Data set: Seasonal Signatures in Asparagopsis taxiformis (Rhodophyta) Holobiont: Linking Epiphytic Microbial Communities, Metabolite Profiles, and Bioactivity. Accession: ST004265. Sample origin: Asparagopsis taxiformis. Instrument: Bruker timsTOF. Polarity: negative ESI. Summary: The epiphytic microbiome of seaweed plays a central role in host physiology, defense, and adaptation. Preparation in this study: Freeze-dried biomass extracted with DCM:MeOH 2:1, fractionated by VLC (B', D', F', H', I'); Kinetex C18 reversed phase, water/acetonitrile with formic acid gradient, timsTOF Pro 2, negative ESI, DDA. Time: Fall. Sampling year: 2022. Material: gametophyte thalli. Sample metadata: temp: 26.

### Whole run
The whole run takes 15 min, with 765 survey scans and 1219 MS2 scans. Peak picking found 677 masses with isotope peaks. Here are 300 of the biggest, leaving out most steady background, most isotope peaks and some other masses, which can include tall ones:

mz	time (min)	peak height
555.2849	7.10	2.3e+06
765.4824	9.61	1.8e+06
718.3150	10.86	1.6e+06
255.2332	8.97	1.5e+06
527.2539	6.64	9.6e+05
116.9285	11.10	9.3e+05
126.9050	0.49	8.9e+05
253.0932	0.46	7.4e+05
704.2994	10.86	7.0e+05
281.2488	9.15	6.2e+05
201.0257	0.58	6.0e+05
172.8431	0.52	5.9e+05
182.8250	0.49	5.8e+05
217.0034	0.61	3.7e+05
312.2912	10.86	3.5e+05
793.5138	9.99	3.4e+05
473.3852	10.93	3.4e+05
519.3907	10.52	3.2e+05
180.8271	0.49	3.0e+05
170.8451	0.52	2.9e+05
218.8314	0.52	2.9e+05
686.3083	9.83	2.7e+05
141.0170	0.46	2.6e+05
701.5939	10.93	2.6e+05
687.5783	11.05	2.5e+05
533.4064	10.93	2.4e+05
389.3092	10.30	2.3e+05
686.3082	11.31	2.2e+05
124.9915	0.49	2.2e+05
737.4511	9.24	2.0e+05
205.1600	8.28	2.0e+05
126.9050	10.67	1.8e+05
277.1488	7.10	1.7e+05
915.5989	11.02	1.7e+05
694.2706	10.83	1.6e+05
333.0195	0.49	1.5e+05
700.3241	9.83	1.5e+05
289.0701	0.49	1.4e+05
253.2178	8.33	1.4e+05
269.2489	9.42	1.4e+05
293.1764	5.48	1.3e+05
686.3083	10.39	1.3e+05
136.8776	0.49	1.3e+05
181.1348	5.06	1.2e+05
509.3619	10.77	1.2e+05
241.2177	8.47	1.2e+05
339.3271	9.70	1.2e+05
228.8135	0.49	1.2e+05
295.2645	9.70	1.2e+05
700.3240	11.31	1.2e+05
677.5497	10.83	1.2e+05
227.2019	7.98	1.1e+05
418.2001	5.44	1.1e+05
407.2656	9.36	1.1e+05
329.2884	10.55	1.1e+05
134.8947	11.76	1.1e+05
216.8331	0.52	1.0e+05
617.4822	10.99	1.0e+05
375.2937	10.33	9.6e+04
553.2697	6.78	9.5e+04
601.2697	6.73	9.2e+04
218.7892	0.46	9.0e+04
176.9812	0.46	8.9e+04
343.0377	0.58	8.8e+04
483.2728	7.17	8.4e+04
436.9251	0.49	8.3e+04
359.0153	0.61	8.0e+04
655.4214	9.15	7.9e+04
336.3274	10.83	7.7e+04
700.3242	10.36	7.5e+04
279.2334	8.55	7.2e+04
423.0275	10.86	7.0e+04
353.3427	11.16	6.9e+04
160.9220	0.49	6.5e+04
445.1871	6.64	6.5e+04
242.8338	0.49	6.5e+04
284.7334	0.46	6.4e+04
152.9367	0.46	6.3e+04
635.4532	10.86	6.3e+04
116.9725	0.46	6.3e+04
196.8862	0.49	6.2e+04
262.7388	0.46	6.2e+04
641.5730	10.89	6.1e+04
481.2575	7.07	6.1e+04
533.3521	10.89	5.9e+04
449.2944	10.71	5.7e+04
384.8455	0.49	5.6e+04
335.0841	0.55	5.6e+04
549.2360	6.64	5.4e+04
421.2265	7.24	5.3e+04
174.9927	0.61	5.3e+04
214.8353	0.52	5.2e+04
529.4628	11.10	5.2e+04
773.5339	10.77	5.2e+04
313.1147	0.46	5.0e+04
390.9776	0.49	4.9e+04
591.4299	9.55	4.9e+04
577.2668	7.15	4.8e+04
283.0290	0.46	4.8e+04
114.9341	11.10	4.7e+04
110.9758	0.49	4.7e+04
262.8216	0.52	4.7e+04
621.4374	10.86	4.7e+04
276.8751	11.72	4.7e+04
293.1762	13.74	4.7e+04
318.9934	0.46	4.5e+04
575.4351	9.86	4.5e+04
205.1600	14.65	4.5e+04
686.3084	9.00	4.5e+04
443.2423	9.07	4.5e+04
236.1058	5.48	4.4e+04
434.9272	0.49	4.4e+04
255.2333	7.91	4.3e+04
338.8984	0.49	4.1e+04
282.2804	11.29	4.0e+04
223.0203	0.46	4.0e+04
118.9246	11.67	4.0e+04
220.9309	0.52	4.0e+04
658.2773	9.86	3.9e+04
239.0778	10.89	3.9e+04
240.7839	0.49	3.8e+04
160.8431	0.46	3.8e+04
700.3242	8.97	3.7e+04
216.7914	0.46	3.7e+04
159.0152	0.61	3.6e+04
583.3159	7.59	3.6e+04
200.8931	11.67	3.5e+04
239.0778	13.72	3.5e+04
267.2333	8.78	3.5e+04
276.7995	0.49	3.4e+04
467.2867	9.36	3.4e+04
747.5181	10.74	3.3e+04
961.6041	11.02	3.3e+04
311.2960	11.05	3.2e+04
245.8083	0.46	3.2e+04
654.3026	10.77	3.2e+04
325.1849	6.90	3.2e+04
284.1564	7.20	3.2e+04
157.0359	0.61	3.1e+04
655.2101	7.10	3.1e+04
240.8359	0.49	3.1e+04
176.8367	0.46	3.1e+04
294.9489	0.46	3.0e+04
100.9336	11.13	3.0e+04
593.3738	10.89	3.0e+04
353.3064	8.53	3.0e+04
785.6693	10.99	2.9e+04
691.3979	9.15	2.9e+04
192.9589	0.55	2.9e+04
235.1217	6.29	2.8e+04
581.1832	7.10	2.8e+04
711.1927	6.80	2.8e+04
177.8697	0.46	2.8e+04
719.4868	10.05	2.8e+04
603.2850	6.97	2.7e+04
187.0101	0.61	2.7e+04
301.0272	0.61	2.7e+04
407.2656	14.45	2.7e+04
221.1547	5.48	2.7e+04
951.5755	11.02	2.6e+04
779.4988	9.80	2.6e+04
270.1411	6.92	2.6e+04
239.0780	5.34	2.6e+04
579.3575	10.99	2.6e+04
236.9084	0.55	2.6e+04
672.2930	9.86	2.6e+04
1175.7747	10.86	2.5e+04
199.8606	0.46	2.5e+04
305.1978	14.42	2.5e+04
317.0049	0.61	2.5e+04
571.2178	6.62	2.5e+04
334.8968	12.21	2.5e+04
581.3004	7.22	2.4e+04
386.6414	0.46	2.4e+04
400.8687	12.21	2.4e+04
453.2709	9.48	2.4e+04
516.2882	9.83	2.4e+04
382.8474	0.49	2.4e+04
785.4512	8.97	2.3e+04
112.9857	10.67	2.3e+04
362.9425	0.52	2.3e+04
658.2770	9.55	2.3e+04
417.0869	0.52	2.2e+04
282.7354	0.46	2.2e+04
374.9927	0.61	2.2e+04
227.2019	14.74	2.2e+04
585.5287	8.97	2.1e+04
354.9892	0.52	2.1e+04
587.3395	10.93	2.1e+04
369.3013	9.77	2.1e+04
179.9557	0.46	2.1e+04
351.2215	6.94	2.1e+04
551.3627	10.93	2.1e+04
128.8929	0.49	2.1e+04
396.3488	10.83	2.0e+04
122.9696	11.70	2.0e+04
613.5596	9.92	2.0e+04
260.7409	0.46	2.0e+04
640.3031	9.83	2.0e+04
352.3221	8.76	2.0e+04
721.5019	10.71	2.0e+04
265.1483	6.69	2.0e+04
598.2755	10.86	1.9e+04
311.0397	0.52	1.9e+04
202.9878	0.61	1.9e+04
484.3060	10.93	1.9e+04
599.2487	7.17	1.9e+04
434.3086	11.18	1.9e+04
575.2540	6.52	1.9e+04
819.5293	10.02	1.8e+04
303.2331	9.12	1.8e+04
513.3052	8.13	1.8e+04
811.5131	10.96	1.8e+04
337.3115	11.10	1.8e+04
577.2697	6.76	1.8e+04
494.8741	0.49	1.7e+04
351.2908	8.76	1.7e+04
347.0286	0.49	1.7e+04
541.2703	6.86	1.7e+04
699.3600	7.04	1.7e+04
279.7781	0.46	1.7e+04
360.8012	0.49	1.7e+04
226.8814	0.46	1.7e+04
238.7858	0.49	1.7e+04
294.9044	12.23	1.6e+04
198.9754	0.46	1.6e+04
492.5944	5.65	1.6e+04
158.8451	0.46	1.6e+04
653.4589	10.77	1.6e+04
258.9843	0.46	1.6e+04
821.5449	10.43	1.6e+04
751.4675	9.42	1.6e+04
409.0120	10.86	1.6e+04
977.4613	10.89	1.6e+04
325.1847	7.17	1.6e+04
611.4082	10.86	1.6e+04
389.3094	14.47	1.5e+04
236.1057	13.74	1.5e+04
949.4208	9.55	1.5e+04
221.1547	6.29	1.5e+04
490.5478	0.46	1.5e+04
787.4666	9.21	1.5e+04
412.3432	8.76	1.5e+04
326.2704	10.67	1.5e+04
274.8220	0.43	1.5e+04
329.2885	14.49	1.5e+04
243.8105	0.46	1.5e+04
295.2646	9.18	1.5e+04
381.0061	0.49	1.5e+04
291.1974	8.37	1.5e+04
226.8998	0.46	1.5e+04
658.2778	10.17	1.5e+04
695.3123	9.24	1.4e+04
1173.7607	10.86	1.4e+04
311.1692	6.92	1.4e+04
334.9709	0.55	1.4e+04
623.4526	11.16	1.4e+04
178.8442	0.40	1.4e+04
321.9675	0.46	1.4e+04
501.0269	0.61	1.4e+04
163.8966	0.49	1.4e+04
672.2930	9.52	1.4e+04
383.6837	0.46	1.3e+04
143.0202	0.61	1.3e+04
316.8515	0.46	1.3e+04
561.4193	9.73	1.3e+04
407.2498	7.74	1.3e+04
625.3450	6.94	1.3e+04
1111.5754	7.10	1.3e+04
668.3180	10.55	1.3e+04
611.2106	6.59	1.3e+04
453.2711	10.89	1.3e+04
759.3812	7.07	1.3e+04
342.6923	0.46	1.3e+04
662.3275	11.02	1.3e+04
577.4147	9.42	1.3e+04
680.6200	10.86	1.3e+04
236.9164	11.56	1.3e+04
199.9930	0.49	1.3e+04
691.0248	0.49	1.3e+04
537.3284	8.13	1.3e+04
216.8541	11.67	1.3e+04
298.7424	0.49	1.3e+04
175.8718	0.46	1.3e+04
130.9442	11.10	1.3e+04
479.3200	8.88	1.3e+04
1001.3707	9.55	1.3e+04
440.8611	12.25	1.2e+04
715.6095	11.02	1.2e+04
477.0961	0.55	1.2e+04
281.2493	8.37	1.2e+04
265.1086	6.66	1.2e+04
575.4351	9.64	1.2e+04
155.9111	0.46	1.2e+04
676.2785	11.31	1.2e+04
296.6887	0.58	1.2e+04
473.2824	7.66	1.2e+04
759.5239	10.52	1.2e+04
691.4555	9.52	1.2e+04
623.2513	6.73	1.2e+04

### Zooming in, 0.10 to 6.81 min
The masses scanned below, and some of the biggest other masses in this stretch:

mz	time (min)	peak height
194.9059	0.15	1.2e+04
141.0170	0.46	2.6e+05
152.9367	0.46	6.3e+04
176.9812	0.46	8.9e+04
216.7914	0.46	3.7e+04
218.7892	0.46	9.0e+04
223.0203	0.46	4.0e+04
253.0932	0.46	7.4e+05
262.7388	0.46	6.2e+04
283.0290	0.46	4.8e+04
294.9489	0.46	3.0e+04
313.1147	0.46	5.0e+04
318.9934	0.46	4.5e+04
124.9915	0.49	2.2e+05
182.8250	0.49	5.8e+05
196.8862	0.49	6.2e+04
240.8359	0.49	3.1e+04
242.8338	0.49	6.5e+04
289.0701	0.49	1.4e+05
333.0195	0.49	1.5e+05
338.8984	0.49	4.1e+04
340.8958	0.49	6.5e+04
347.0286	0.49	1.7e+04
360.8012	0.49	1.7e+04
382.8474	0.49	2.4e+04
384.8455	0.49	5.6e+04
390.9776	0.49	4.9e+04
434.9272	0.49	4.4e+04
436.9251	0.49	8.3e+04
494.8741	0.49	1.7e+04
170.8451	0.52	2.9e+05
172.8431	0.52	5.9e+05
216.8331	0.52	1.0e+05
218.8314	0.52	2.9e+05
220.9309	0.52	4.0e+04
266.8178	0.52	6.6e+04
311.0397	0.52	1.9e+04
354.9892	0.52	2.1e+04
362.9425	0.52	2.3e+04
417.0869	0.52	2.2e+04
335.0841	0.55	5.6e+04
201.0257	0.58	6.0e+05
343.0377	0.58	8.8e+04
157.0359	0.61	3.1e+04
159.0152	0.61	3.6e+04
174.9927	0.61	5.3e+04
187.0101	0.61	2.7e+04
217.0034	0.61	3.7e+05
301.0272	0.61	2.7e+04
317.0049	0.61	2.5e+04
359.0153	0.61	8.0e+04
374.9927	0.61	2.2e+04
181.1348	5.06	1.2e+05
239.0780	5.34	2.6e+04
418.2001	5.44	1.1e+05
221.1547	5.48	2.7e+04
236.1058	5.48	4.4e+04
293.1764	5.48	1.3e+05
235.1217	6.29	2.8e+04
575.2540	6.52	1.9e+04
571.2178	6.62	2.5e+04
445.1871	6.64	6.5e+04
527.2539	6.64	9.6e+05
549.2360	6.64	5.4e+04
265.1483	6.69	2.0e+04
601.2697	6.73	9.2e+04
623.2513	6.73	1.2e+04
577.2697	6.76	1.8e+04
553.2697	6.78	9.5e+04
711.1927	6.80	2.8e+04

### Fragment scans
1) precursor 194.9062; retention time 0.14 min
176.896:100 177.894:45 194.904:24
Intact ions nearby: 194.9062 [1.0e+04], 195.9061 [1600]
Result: Reads as inorganic or metal-containing ion.

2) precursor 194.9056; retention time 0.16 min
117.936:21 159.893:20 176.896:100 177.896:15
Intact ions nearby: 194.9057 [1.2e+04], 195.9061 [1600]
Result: Reads as inorganic or metal-containing ion.

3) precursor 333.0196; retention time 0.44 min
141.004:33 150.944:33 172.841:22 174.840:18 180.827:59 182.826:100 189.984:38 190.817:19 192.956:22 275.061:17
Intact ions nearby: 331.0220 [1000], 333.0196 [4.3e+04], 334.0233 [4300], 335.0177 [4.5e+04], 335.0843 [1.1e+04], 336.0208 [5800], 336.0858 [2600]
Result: Ion formula probably C9H18BrO8-. This scan alone may not settle the call. Much of the strong signal is not assigned to this ion.

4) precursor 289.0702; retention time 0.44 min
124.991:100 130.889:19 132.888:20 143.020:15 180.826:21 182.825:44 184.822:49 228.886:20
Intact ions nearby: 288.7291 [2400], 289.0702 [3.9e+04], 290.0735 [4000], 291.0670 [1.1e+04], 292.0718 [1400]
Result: The ion is C9H18ClO8-. Another ion of the same compound would help confirm this. Much of the strong signal is not assigned to this ion.

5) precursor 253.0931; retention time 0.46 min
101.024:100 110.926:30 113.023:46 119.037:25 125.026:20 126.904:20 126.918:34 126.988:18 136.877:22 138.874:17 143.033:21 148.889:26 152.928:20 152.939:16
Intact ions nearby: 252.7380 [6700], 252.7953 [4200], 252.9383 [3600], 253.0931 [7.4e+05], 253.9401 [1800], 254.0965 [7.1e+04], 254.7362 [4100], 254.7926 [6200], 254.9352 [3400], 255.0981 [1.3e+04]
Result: Ion formula probably C9H17O8-. This scan alone may not settle the call. Much of the strong signal is not assigned to this ion.

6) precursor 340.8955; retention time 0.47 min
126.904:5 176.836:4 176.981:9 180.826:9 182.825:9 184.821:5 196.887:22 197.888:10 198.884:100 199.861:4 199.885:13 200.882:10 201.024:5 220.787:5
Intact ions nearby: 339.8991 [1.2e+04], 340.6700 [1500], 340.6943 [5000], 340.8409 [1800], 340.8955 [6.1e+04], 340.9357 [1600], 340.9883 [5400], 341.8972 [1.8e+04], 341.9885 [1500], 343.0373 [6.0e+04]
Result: Reads as inorganic or metal-containing ion.

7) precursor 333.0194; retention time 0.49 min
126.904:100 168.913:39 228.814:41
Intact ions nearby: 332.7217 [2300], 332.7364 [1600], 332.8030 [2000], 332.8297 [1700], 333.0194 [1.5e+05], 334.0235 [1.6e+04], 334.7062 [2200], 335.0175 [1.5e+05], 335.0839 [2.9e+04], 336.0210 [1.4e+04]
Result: Ion formula probably C9H18BrO8-. This scan alone may not settle the call.

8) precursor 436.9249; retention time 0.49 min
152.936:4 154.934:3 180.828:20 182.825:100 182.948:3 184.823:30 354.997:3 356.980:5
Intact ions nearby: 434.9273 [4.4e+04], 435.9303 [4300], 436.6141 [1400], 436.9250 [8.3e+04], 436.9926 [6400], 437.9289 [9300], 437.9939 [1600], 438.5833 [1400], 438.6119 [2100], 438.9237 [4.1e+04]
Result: Reads as inorganic or metal-containing ion.

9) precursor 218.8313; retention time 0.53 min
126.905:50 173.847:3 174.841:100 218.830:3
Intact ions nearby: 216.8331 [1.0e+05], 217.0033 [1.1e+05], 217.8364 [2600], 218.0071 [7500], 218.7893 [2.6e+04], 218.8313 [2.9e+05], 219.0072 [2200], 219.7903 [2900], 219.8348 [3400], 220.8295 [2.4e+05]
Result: Reads as inorganic or metal-containing ion.

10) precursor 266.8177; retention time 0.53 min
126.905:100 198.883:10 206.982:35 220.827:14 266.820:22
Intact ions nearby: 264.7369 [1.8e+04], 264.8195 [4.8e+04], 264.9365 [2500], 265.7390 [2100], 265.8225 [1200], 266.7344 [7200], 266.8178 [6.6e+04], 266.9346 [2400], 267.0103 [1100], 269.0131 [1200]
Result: Reads as inorganic or metal-containing ion.

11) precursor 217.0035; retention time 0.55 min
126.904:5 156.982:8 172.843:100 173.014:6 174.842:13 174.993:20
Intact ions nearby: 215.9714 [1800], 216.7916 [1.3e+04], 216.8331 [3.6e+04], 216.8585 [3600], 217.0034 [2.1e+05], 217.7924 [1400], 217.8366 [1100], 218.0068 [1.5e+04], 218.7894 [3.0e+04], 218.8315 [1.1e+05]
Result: Reads as inorganic or metal-containing ion. This scan alone may not settle the call.

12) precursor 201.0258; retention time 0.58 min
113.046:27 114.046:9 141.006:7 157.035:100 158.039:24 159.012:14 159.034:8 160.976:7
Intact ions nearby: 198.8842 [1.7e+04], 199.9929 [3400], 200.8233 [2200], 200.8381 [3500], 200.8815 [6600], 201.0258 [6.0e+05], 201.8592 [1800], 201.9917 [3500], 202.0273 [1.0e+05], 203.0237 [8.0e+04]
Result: Ion formula probably C5H5N4O5-. This scan alone may not settle the call.

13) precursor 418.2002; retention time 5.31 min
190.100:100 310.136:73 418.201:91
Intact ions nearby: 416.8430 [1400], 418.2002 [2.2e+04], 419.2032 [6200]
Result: Ion formula probably C22H24N7O2-.
Peak formulas, by exact mass:
  190.100: C12H14O2-•
  418.201: precursor
Structure candidates for C22H25N7O2 [M-H]-, most likely first:
  Cn1cc(-c2[nH]c3cc(NC(=O)C(N)C4CCCCC4)cc4c3c2C=NNC4=O)cn1, p=0.12
  other, p=0.88

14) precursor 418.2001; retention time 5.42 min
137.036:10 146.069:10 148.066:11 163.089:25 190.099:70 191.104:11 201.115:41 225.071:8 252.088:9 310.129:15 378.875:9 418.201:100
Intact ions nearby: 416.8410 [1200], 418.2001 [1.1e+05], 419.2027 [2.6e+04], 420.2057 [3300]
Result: C22H24N7O2-; most likely C22H25N7O2 as [M-H]-. No structure assigned.
Peak formulas, by exact mass:
  137.036: C6H5N2O2-
  163.089: C9H11N2O-
  190.099: C10H12N3O-
  201.115: C11H13N4-
  418.201: precursor

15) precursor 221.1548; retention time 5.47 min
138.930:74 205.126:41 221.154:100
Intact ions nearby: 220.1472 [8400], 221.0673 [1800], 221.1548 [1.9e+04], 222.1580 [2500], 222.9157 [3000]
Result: The ion is C14H21O2-. This scan alone may not settle the call.

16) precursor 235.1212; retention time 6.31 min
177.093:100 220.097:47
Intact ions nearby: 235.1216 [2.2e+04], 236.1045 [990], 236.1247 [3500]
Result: Ion formula probably C11H15N4O2-. This scan alone may not settle the call.

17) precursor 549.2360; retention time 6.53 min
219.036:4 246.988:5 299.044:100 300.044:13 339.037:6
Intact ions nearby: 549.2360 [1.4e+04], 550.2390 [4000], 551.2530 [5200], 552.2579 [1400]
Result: Likely the lipid SQMG 14:0 (C23H44O11S, [M+Na-2H]-). Another ion of the same compound would help confirm this.
Peak formulas, by exact mass:
  299.044: C9H15O9S-
  339.037: C9H16NaO10S-

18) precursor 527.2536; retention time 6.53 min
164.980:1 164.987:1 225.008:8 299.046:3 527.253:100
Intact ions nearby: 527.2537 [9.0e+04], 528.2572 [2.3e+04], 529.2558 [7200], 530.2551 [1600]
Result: Comes out with scan 17, and the two masses fit one molecule, C23H44O11S, as [M+Na-2H]- there and [M-H]- here. Tentatively the lipid SQMG 14:0 (C23H44O11S, [M-H]-). This scan alone may not settle the call.
Peak formulas, by exact mass:
  164.987: C4H5O5S-
  225.008: C6H9O7S-
  527.253: precursor

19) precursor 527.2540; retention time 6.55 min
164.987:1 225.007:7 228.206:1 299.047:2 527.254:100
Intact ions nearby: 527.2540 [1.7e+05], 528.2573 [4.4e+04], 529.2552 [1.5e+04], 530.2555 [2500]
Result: Comes out with scan 17, and the two masses fit one molecule, C23H44O11S, as [M+Na-2H]- there and [M-H]- here. Tentatively the lipid SQMG 14:0 (C23H44O11S, [M-H]-).
Peak formulas, by exact mass:
  164.987: C4H5O5S-
  225.007: C6H9O7S-
  527.254: precursor

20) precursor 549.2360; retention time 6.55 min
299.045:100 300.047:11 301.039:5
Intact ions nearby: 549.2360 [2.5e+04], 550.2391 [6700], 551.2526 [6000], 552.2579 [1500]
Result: Likely the lipid SQMG 14:0 (C23H44O11S, [M+Na-2H]-). Another ion of the same compound would help confirm this.
Peak formulas, by exact mass:
  299.045: C9H15O9S-
  301.039: C12H13O7S-

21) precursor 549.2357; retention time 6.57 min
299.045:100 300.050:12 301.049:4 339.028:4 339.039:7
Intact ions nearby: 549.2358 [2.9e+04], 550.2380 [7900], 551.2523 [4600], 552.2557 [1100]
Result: Likely the lipid SQMG 14:0 (C23H44O11S, [M+Na-2H]-). Another ion of the same compound would help confirm this.
Peak formulas, by exact mass:
  299.045: C9H15O9S-
  339.039: C11H15O10S-

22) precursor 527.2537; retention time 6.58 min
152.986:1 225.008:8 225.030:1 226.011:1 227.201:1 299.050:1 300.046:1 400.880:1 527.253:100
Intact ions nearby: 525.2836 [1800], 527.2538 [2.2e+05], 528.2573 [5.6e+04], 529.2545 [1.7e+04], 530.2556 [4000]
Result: Appears at about the same time as scan 17, and the two masses fit one molecule, C23H44O11S, as [M+Na-2H]- there and [M-H]- here. Tentatively the lipid SQMG 14:0 (C23H44O11S, [M-H]-).
Peak formulas, by exact mass:
  152.986: C3H5O5S-
  225.008: C6H9O7S-
  527.253: precursor

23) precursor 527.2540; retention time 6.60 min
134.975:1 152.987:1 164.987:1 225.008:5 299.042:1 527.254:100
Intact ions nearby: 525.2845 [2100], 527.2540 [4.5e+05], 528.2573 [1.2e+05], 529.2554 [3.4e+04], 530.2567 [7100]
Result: Appears at about the same time as scan 17, and together they fit one molecule, C23H44O11S, as [M+Na-2H]- there and [M-H]- here. Tentatively the lipid SQMG 14:0 (C23H44O11S, [M-H]-).
Peak formulas, by exact mass:
  134.975: C3H3O4S-
  152.987: C3H5O5S-
  164.987: C4H5O5S-
  225.008: C6H9O7S-
  527.254: precursor

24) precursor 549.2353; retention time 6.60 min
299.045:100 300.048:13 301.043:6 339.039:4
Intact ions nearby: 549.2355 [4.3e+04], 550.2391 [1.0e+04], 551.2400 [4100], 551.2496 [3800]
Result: Likely the lipid SQMG 14:0 (C23H44O11S, [M+Na-2H]-). Another ion of the same compound would help confirm this.
Peak formulas, by exact mass:
  299.045: C9H15O9S-

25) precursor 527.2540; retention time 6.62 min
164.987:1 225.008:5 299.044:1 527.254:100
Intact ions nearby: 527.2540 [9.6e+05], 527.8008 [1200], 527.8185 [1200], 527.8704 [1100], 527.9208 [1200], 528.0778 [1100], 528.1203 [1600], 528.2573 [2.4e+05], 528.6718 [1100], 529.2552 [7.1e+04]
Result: Appears at about the same time as scan 17, and the two masses fit one molecule, C23H44O11S, as [M+Na-2H]- there and [M-H]- here. Tentatively the lipid SQMG 14:0 (C23H44O11S, [M-H]-).
Peak formulas, by exact mass:
  164.987: C4H5O5S-
  225.008: C6H9O7S-
  299.044: C9H15O9S-
  527.254: precursor

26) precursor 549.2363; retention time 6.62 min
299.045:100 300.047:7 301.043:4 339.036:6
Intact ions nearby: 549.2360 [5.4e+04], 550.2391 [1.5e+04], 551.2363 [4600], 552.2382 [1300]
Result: Likely the lipid SQMG 14:0 (C23H44O11S, [M+Na-2H]-). Another ion of the same compound would help confirm this.
Peak formulas, by exact mass:
  299.045: C9H15O9S-
  339.036: C9H16NaO10S-

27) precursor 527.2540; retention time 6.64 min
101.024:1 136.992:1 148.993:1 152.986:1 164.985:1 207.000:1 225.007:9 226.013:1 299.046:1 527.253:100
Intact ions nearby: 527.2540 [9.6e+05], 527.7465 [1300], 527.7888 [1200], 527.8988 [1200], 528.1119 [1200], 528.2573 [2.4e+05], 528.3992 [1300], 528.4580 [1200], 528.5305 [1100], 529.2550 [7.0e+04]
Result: Elutes with scan 17, and together they fit one molecule, C23H44O11S, as [M+Na-2H]- there and [M-H]- here. Tentatively the lipid SQMG 14:0 (C23H44O11S, [M-H]-).
Peak formulas, by exact mass:
  101.024: C4H5O3-
  136.992: C3H5O4S-
  152.986: C3H5O5S-
  225.007: C6H9O7S-
  299.046: C9H15O9S-
  527.253: precursor

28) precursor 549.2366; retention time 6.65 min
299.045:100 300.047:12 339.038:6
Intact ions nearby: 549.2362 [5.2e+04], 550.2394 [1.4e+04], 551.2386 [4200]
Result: Likely the lipid SQMG 14:0 (C23H44O11S, [M+Na-2H]-). Another ion of the same compound would help confirm this.
Peak formulas, by exact mass:
  299.045: C9H15O9S-
  339.038: C9H16NaO10S-

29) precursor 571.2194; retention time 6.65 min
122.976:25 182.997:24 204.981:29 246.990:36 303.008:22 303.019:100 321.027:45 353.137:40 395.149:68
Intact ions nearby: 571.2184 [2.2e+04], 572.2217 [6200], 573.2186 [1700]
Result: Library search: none. No formula scored well.

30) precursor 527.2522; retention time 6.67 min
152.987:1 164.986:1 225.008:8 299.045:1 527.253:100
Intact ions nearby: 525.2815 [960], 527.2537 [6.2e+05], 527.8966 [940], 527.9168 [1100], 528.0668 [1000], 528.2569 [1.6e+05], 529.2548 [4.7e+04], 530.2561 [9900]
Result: Appears at about the same time as scan 17, and the two masses fit one molecule, C23H44O11S, as [M+Na-2H]- there and [M-H]- here. Tentatively the lipid SQMG 14:0 (C23H44O11S, [M-H]-).
Peak formulas, by exact mass:
  152.987: C3H5O5S-
  164.986: C4H5O5S-
  225.008: C6H9O7S-
  299.045: C9H15O9S-
  527.253: precursor

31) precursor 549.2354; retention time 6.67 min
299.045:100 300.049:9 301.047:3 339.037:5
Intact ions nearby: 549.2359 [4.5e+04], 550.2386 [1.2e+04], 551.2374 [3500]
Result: Likely the lipid SQMG 14:0 (C23H44O11S, [M+Na-2H]-). Another ion of the same compound would help confirm this.
Peak formulas, by exact mass:
  299.045: C9H15O9S-
  339.037: C9H16NaO10S-

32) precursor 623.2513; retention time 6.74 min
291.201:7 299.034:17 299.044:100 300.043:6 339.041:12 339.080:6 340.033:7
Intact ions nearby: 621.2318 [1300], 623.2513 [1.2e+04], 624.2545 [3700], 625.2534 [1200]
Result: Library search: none. Tentative formulas, best first: C26H45N2O11P2- 0.13.

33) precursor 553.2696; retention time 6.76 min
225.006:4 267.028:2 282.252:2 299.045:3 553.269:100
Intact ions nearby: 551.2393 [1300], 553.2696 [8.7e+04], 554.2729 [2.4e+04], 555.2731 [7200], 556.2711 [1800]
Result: Ion formula probably C25H45O11S-. This spectrum alone may not be enough to confirm it.

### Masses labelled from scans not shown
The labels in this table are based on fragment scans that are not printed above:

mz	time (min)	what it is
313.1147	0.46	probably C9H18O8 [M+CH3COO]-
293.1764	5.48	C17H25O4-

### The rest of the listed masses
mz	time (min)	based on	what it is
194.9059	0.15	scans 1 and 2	probably an inorganic or metal-containing ion
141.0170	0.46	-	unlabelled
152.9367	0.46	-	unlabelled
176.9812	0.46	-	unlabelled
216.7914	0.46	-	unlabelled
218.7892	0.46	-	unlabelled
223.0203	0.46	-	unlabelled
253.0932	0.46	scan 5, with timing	probably [M-H]- of the molecule that gives 313.1147 (C9H18O8)
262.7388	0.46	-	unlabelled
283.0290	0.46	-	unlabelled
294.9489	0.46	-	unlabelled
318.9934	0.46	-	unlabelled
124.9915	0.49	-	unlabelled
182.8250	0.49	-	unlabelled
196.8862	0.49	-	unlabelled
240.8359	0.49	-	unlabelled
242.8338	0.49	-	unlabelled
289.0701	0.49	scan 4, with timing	probably [M+Cl]- of the molecule that gives 313.1147 (C9H18O8)
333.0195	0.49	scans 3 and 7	tentatively C9H18BrO8- (the spectrum may be mixed)
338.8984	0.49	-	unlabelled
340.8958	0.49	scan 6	probably an inorganic or metal-containing ion
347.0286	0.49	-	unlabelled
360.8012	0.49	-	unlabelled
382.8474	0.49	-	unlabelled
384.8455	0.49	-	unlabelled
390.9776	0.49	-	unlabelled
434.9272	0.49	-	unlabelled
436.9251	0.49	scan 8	probably an inorganic or metal-containing ion
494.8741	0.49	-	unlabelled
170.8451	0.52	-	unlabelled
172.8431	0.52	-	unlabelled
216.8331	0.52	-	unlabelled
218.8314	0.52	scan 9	probably an inorganic or metal-containing ion
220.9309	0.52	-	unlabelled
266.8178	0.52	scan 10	probably an inorganic or metal-containing ion
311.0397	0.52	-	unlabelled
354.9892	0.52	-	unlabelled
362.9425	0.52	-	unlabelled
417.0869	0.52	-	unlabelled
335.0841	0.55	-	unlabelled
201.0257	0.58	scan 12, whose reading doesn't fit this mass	unlabelled
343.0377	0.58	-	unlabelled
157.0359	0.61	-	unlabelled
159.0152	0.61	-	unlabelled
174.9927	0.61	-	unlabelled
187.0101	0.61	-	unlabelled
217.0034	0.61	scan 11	probably an inorganic or metal-containing ion
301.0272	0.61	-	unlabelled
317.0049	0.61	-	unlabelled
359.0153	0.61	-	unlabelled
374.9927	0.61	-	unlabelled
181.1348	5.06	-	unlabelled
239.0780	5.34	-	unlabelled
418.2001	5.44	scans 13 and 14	probably C22H25N7O2 [M-H]-
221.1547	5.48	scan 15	probably C14H21O2-
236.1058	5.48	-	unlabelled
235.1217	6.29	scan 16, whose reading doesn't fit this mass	unlabelled
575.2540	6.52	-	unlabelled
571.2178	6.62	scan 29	unlabelled
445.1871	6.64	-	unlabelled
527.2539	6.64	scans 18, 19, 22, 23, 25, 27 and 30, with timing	probably [M-H]- of the molecule that gives 549.2360 (likely SQMG 14:0)
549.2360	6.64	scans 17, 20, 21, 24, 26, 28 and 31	likely SQMG 14:0, C23H44O11S [M+Na-2H]-
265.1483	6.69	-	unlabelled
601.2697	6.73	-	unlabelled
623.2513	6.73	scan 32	unlabelled
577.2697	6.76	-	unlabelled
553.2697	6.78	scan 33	tentatively C25H45O11S-
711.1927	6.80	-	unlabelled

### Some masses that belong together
- At 0.46 min, 3 masses probably come from one molecule, C9H18O8: 313.1147 [M+CH3COO]-, 253.0932 [M-H]- and 289.0701 [M+Cl]-.
- At 6.64 min, 2 masses probably come from one molecule, likely SQMG 14:0 (C23H44O11S): 549.2360 [M+Na-2H]- and 527.2539 [M-H]-.